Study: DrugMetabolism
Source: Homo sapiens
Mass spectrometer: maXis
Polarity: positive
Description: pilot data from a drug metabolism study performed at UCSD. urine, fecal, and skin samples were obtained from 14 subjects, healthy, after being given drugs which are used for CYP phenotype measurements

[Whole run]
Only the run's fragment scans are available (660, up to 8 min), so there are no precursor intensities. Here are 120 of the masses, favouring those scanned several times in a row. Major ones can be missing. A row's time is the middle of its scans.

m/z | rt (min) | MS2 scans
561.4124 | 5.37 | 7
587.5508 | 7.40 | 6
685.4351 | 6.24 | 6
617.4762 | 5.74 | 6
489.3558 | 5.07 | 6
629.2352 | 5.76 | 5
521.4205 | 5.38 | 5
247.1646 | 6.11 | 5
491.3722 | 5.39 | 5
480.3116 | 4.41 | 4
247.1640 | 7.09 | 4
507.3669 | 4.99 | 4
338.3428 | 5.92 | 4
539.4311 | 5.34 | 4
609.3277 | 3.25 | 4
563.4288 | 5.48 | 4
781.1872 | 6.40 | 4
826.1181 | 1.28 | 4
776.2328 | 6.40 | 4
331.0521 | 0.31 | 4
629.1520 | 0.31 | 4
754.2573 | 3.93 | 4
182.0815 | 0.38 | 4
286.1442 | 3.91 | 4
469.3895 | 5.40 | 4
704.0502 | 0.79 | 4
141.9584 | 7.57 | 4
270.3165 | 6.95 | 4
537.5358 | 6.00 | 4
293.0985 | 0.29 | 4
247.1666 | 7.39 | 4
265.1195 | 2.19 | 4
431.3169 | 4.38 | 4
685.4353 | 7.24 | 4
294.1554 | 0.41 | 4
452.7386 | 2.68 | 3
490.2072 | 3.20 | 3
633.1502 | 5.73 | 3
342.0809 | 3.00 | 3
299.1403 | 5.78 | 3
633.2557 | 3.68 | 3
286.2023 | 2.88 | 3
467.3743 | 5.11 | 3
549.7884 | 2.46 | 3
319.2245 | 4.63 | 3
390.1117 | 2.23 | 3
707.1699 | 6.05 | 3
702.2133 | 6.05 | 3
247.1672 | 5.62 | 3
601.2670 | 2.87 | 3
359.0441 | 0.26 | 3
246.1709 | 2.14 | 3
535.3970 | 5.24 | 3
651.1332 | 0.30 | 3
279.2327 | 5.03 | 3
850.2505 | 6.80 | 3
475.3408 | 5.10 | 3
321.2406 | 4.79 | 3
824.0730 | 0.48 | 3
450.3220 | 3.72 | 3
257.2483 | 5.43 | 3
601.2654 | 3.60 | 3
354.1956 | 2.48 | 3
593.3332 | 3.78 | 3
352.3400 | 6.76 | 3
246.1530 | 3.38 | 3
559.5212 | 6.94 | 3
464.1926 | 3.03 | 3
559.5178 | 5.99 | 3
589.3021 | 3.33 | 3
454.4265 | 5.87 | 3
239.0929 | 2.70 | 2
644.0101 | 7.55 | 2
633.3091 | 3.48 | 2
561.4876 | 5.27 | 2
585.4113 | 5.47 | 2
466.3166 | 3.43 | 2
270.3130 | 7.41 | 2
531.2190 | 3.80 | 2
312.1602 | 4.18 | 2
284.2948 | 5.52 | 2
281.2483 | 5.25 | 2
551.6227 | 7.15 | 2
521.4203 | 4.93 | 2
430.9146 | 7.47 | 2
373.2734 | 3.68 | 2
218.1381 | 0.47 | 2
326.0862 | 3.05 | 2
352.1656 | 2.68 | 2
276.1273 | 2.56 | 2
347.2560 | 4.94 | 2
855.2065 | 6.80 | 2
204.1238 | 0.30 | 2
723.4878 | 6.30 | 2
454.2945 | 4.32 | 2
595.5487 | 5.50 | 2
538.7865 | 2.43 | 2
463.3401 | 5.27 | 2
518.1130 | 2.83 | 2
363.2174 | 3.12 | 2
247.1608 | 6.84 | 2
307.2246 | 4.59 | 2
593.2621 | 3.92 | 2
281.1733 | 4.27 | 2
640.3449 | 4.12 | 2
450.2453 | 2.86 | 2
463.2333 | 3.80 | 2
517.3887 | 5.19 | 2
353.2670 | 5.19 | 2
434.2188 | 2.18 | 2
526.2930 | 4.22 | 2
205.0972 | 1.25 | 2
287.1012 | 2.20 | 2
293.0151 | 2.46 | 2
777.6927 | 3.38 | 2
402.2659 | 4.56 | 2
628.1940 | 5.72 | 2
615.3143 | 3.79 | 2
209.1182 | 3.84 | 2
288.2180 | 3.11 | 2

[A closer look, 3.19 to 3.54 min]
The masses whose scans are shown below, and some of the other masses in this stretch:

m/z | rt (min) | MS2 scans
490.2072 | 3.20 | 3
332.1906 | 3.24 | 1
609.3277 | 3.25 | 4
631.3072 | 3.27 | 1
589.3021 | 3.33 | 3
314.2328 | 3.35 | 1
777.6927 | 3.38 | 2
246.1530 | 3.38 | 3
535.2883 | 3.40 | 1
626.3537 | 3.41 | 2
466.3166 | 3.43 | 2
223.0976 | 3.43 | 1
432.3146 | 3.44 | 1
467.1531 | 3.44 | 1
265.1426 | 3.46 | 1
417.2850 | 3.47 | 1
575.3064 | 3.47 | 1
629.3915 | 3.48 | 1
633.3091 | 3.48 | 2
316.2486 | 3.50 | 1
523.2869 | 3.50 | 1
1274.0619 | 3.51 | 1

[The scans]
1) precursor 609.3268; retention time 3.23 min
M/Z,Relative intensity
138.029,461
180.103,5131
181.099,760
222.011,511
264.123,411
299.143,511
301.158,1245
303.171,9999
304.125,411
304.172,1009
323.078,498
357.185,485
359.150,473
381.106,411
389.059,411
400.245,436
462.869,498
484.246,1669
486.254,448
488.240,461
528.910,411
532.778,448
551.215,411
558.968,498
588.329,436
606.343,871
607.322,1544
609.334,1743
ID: C33H45N4O7+; most likely C33H44N4O7 as [M+H]+. No structure assigned. Confidence 0.80. Likely class: Tetrapyrroles and derivatives. A better scan would help confirm this.
Ranked candidates for C33H44N4O7 [M+H]+:
- 22% CCC1=C(C)C(Cc2[nH]c(Cc3[nH]c(CC4NC(=O)C(C)=C4CCO)c(C)c3CCC(=O)O)c(CCC(=O)O)c2C)NC1=O
- 3% CC=C1C(=O)NC(Cc2[nH]c(Cc3[nH]c(=CC4NC(=O)C(C)C4CC)c(=CO)c3CCC(=O)O)c(CCC(=O)O)c2C)C1C
- 3% CCC1C(=O)NC(Cc2[nH]c(Cc3[nH]c(C=C4NC(=O)C(C)C4CC)c(C)c3CCC(=O)O)c(CCC(=O)O)c2C)C1=CO
- 72% none of these
Peak assignments:
- m/z 138.029 C5H4N3O2+
- m/z 180.103 C10H14NO2+
- m/z 264.123 C14H18NO4+
- m/z 299.143 C22H19O+
- m/z 301.158 C22H21O+
- m/z 303.171 C17H23N2O3+
- m/z 357.185 C25H25O2+
- m/z 381.106 C20H17N2O6+
- m/z 609.334 C33H45N4O7+ (precursor)

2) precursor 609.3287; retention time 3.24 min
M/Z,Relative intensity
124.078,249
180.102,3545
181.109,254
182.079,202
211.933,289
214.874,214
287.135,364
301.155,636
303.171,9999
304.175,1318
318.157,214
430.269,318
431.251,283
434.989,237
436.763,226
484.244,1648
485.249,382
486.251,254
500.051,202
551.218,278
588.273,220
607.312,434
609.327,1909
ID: C33H45N4O7+; most likely C33H44N4O7 as [M+H]+. No structure assigned. Confidence 0.78. Likely class: Tetrapyrroles and derivatives. A better scan would help confirm this.
Ranked candidates for C33H44N4O7 [M+H]+:
- 22% CCC1=C(C)C(Cc2[nH]c(Cc3[nH]c(CC4NC(=O)C(C)=C4CCO)c(C)c3CCC(=O)O)c(CCC(=O)O)c2C)NC1=O
- 3% CC=C1C(=O)NC(Cc2[nH]c(Cc3[nH]c(=CC4NC(=O)C(C)C4CC)c(=CO)c3CCC(=O)O)c(CCC(=O)O)c2C)C1C
- 3% CCC1C(=O)NC(Cc2[nH]c(Cc3[nH]c(C=C4NC(=O)C(C)C4CC)c(C)c3CCC(=O)O)c(CCC(=O)O)c2C)C1=CO
- 72% none of these
Peak assignments:
- m/z 180.102 C10H14NO2+
- m/z 609.327 C33H45N4O7+ (precursor)

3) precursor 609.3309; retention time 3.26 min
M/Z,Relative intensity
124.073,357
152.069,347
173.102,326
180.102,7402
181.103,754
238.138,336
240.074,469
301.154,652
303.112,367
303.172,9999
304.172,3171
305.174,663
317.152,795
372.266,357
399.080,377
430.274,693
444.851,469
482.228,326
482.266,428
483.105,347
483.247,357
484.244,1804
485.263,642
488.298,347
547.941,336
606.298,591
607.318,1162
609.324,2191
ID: C33H45N4O7+; most likely C33H44N4O7 as [M+H]+. No structure assigned. Confidence 0.77. Likely class: Tetrapyrroles and derivatives. A better scan would help confirm this.
Ranked candidates for C33H44N4O7 [M+H]+:
- 22% CCC1=C(C)C(Cc2[nH]c(Cc3[nH]c(CC4NC(=O)C(C)=C4CCO)c(C)c3CCC(=O)O)c(CCC(=O)O)c2C)NC1=O
- 3% CC=C1C(=O)NC(Cc2[nH]c(Cc3[nH]c(=CC4NC(=O)C(C)C4CC)c(=CO)c3CCC(=O)O)c(CCC(=O)O)c2C)C1C
- 3% CCC1C(=O)NC(Cc2[nH]c(Cc3[nH]c(C=C4NC(=O)C(C)C4CC)c(C)c3CCC(=O)O)c(CCC(=O)O)c2C)C1=CO
- 72% none of these
Peak assignments:
- m/z 180.102 C10H14NO2+
- m/z 301.154 C17H21N2O3+
- m/z 485.263 C27H37N2O6+ (C6H8N2O lost)

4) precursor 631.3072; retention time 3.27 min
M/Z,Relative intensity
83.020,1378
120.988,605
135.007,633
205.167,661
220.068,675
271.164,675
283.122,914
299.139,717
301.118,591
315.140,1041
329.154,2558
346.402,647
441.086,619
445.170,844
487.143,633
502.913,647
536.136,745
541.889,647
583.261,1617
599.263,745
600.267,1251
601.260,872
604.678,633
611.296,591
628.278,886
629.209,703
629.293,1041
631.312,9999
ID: Appears at about the same time as scan 1, and the two masses fit one molecule, C33H44N4O7, as [M+H]+ there and [M+Na]+ here. The ion is then C33H44N4NaO7+.
Peak assignments:
- m/z 220.068 C8H11N3NaO3+
- m/z 487.143 C25H24N2NaO7+ (C8H20N2 lost)
- m/z 600.267 C32H39N3NaO7+ (CH5N lost)
- m/z 601.260 C31H38N4NaO7+ (C2H6 lost)
- m/z 631.312 C33H44N4NaO7+ (precursor)

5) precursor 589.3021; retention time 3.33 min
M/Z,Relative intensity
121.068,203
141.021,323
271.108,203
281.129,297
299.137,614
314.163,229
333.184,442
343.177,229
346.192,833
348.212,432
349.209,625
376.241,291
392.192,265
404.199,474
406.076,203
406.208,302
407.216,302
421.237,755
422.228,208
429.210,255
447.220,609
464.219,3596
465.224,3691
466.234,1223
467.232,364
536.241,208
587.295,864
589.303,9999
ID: Best ion formula, uncertain: C33H41N4O6+. A better scan would help confirm this. Confidence 0.73.
Ranked candidates for C33H40N4O6 [M+H]+:
- 25% C=CC1=C(C)C(CC2=NC(=Cc3[nH]c(CC4NC(=O)C(C)=C4CC)c(C)c3CCC(=O)O)C(CCC(=O)O)=C2C)NC1=O
- 3% CCC1=C(C)C(C=c2[nH]c(=Cc3[nH]c(CC4NC(=O)C(C)=C4CC)c(C)c3CCC(=O)O)c(CCC(=O)O)c2C)=NC1=O
- 72% none of these
Peak assignments:
- m/z 271.108 C15H15N2O3+
- m/z 281.129 C17H17N2O2+
- m/z 314.163 C21H20N3+
- m/z 346.192 C22H24N3O+
- m/z 348.212 C15H30N3O6+
- m/z 404.199 C24H26N3O3+ (C9H15NO3 lost)
- m/z 465.224 C28H33O6+ (C5H8N4 lost)
- m/z 589.303 C33H41N4O6+ (precursor)

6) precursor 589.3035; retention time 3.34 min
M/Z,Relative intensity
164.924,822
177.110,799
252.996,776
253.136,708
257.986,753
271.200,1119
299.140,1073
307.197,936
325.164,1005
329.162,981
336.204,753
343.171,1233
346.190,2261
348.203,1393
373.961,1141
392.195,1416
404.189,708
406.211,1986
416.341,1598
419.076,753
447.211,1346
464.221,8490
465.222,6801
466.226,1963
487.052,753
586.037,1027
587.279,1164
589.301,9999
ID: Best ion formula, uncertain: C33H41N4O6+. A better scan would help confirm this. Confidence 0.74.
Ranked candidates for C33H40N4O6 [M+H]+:
- 25% C=CC1=C(C)C(CC2=NC(=Cc3[nH]c(CC4NC(=O)C(C)=C4CC)c(C)c3CCC(=O)O)C(CCC(=O)O)=C2C)NC1=O
- 3% CCC1=C(C)C(C=c2[nH]c(=Cc3[nH]c(CC4NC(=O)C(C)=C4CC)c(C)c3CCC(=O)O)c(CCC(=O)O)c2C)=NC1=O
- 72% none of these
Peak assignments:
- m/z 271.200 C14H27N2O3+
- m/z 307.197 C12H27N4O5+
- m/z 343.171 C24H23O2+
- m/z 346.190 C22H24N3O+
- m/z 392.195 C23H26N3O3+ (C10H15NO3 lost)
- m/z 404.189 C25H26NO4+ (C8H15N3O2 lost)
- m/z 406.211 C24H28N3O3+ (C9H13NO3 lost)
- m/z 465.222 C28H33O6+ (C5H8N4 lost)
- m/z 589.301 C33H41N4O6+ (precursor)

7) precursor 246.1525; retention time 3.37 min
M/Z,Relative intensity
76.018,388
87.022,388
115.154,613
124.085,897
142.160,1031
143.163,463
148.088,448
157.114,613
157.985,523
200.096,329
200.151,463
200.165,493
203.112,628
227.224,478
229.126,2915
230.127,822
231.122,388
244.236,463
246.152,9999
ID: Composition C12H24NO2S+; not identified further. A better scan would help confirm this.

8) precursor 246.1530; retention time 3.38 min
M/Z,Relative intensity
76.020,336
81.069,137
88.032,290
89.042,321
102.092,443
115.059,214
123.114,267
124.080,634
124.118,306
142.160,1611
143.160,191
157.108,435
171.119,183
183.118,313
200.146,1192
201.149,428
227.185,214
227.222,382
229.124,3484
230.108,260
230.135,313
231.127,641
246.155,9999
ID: [M+H]+ of C12H23NO2S; best candidate, uncertain: 2-octyl-1,3-thiazolidine-4-carboxylic acid, CCCCCCCCC1NC(C(=O)O)CS1. Confidence 0.66. Likely class: Carboxylic acids and derivatives.
Ranked candidates for C12H23NO2S [M+H]+:
- 66% 2-octyl-1,3-thiazolidine-4-carboxylic acid, CCCCCCCCC1NC(C(=O)O)CS1
- 34% none of these
Peak assignments:
- m/z 89.042 C4H9S+ (C8H15NO2 lost)
- m/z 102.092 C5H12NO+ (C7H12OS lost)
- m/z 142.160 C9H20N+ (C3H4O2S lost)
- m/z 171.119 C10H19S+ (C2H5NO2 lost)
- m/z 200.146 C11H22NS+ (CH2O2 lost)
- m/z 229.124 C12H21O2S+ (NH3 lost)
- m/z 246.155 C12H24NO2S+ (precursor)

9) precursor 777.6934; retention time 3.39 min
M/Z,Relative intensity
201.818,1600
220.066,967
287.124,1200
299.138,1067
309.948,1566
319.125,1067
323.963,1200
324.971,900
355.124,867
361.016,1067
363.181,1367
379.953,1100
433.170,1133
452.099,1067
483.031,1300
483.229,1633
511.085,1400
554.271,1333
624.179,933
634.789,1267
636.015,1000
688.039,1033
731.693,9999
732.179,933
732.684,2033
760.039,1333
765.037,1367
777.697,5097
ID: Composition C47H94NaO6+; not identified further. A better scan would help confirm this. Some main peaks are unassigned, so the spectrum may be mixed.

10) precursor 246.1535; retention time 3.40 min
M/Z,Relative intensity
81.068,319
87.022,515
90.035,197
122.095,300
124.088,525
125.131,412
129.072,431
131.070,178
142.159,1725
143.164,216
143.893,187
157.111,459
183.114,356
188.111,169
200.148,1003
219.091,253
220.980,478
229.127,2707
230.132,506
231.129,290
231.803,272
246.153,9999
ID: [M+H]+ of C12H23NO2S; best candidate, uncertain: 2-octyl-1,3-thiazolidine-4-carboxylic acid, CCCCCCCCC1NC(C(=O)O)CS1. Confidence 0.64. Likely class: Carboxylic acids and derivatives.
Ranked candidates for C12H23NO2S [M+H]+:
- 64% 2-octyl-1,3-thiazolidine-4-carboxylic acid, CCCCCCCCC1NC(C(=O)O)CS1
- 36% none of these
Peak assignments:
- m/z 81.068 C6H9+ (C6H15NO2S lost)
- m/z 90.035 C6H4N+
- m/z 122.095 C8H12N+
- m/z 125.131 C9H17+ (C3H7NO2S lost)
- m/z 129.072 C7H13S+ (C5H11NO2 lost)
- m/z 142.159 C9H20N+ (C3H4O2S lost)
- m/z 188.111 C9H18NOS+ (C3H6O lost)
- m/z 200.148 C11H22NS+ (CH2O2 lost)
- m/z 229.127 C12H21O2S+ (NH3 lost)
- m/z 246.153 C12H24NO2S+ (precursor)

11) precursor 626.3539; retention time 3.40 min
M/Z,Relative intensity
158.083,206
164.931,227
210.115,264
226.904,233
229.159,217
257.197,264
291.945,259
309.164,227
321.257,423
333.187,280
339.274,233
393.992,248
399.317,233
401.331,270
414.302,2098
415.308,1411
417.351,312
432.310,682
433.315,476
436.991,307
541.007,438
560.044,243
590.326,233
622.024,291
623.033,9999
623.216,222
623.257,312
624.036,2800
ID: Composition C32H52NO11+; not identified further. A better scan would help confirm this. Some main peaks are unassigned, so the spectrum may be mixed.

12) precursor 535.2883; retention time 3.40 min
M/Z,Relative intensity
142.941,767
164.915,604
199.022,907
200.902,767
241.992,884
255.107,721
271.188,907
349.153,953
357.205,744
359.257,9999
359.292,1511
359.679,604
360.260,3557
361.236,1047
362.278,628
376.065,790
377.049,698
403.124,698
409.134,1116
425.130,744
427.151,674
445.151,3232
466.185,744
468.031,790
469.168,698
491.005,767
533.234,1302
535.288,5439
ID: Best ion formula, uncertain: C27H44NaO9+. A better scan would help confirm this. Confidence 0.77.
Peak assignments:
- m/z 255.107 C9H19O8+
- m/z 357.205 C20H30NaO4+ (C7H14O5 lost)

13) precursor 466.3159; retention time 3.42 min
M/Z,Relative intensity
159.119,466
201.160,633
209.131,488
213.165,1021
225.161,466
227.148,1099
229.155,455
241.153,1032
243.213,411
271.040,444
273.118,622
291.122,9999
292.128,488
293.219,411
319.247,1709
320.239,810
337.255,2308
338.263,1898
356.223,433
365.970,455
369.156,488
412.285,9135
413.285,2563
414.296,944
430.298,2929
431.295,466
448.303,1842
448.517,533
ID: C26H44NO6+; most likely C26H43NO6 as [M+H]+. No structure assigned. Confidence 0.90. Likely class: Steroids and steroid derivatives.
Ranked candidates for C26H43NO6 [M+H]+:
- 10% glycocholic acid, CC(CCC(=O)NCC(=O)O)C1CCC2C3C(O)CC4CC(O)CCC4(C)C3CC(O)C12C
- 6% CC(CCC(=O)NCC(=O)O)C1CCC2C3(O)CCC4CC(O)CCC4(C)C3CC(O)C12C
- 5% glycohyocholic acid, CC(CCC(=O)NCC(=O)O)C1CCC2C3C(O)C(O)C4CC(O)CCC4(C)C3CCC12C
- 79% none of these
Peak assignments:
- m/z 209.131 C16H17+
- m/z 213.165 C16H21+
- m/z 225.161 C17H21+
- m/z 319.247 C17H35O5+ (C9H9NO lost)
- m/z 320.239 C23H30N+
- m/z 412.285 C26H38NO3+ (3 H2O lost)
- m/z 413.285 C23H41O6+ (C3H3N lost)
- m/z 430.298 C26H40NO4+ (2 H2O lost)
- m/z 448.303 C26H42NO5+ (H2O lost)

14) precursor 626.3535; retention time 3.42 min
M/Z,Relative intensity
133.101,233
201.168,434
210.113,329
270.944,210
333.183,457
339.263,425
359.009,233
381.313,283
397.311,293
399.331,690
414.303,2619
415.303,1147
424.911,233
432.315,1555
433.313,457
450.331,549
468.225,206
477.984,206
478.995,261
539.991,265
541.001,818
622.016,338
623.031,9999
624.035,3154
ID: C32H52NO11+; most likely C32H51NO11 as [M+H]+. No structure assigned. Some main peaks are unassigned, so the spectrum may be mixed.

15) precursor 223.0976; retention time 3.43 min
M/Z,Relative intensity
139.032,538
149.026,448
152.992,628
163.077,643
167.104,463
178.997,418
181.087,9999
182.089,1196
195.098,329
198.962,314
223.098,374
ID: C12H15O4+; most likely C12H14O4 as [M+H]+. No structure assigned. A better scan would help confirm this. Confidence 0.91.
Peak assignments:
- m/z 181.087 C10H13O3+ (C2H2O lost)
- m/z 223.098 C12H15O4+ (precursor)

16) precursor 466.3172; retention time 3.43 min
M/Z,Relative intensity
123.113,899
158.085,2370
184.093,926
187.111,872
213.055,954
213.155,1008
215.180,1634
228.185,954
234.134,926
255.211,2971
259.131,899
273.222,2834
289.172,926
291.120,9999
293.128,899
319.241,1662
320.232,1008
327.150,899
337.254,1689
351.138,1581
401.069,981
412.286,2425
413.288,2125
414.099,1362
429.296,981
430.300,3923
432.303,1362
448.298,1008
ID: Best ion formula, uncertain: C26H44NO6+.

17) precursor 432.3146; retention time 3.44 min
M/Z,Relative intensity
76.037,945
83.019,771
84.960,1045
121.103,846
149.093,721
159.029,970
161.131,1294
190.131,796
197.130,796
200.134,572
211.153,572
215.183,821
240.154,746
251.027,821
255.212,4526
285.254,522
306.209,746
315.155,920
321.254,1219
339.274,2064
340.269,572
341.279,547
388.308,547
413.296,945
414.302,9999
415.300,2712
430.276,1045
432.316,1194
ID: Best ion formula, uncertain: C26H42NO4+. Confidence 0.89.
Peak assignments:
- m/z 161.131 C12H17+
- m/z 197.130 C15H17+
- m/z 255.212 C19H27+ (C7H15NO4 lost)
- m/z 306.209 C18H28NO3+ (C8H14O lost)
- m/z 414.302 C26H40NO3+ (H2O lost)

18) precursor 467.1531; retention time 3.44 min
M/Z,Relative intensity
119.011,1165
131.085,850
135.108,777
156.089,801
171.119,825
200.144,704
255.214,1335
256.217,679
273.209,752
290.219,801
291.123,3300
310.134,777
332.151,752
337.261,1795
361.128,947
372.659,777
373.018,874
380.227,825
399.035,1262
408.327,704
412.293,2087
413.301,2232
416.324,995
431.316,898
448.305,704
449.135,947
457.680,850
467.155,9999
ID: Composition C20H28NaO11+; not identified further. A better scan would help confirm this.

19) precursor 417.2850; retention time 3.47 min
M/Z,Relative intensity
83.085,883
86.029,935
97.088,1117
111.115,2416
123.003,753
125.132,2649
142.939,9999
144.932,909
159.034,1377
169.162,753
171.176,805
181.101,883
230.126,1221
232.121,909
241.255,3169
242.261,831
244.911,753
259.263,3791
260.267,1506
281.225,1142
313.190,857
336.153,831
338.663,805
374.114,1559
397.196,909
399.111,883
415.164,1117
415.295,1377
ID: Losses from the precursor: C6H8O6 to 241.255. Fragments with one fitting formula: 125.132 C9H17+, 111.115 C8H15+, 83.085 C6H11+.

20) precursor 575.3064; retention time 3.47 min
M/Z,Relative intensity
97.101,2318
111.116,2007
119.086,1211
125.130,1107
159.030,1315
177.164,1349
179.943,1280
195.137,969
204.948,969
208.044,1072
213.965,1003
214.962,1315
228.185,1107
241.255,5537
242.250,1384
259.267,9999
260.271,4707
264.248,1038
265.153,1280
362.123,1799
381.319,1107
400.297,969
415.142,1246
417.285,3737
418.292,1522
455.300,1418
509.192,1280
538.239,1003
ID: Best ion formula, uncertain: C28H47O12+. A better scan would help confirm this.

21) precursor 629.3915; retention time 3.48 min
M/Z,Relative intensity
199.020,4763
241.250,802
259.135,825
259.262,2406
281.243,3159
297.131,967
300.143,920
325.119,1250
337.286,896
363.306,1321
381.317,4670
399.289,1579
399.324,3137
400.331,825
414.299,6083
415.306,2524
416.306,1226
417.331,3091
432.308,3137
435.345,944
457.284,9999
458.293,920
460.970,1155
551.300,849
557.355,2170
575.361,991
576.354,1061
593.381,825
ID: Best ion formula, uncertain: C33H57O11+. A better scan would help confirm this.

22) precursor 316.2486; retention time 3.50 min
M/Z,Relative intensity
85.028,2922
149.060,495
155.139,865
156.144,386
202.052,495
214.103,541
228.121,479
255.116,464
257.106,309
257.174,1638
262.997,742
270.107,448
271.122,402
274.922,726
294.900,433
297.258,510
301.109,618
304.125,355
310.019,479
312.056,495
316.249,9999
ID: Composition C17H34NO4+; not identified further.

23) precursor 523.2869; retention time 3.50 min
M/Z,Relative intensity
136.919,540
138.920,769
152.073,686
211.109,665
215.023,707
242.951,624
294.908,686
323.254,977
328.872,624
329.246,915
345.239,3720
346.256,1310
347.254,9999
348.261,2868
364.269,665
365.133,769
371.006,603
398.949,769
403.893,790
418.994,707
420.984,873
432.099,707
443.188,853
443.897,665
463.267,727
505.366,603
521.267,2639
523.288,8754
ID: Best ion formula, uncertain: C26H44NaO9+. Confidence 0.55.
Peak assignments:
- m/z 211.109 C13H16NaO+
- m/z 323.254 C18H36NaO3+
- m/z 347.254 C20H36NaO3+ (C6H8O6 lost)
- m/z 463.267 C24H40NaO7+ (C2H4O2 lost)
- m/z 523.288 C26H44NaO9+ (precursor)

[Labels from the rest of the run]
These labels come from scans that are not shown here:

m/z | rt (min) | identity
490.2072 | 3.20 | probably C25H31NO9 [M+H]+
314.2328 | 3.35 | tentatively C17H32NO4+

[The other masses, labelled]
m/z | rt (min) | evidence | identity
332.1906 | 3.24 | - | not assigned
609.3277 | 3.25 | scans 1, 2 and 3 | probably C33H44N4O7 [M+H]+
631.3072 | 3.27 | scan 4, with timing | probably [M+Na]+ of the molecule that gives 609.3277 (C33H44N4O7)
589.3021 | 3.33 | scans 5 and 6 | tentatively C33H41N4O6+
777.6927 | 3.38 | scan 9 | probably C47H94NaO6+ (the spectrum may be mixed)
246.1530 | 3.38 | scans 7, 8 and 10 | tentatively 2-octyl-1,3-thiazolidine-4-carboxylic acid, C12H23NO2S [M+H]+
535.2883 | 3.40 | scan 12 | tentatively C27H44NaO9+
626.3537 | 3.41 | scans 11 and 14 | probably C32H51NO11 [M+H]+ (the spectrum may be mixed)
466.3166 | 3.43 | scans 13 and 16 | probably C26H43NO6 [M+H]+
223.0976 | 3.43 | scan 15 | probably C12H14O4 [M+H]+
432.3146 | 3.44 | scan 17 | tentatively C26H42NO4+
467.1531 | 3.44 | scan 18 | probably C20H28NaO11+
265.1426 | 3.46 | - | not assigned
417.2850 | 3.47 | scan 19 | not assigned
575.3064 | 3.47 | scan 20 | tentatively C28H47O12+
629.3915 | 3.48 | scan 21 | tentatively C33H57O11+
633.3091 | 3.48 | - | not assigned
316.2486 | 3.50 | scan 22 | probably C17H34NO4+
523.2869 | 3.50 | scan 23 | tentatively C26H44NaO9+
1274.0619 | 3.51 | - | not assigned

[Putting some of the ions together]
- At 3.25 min, 2 masses probably come from one molecule, C33H44N4O7: 609.3277 [M+H]+ and 631.3072 [M+Na]+.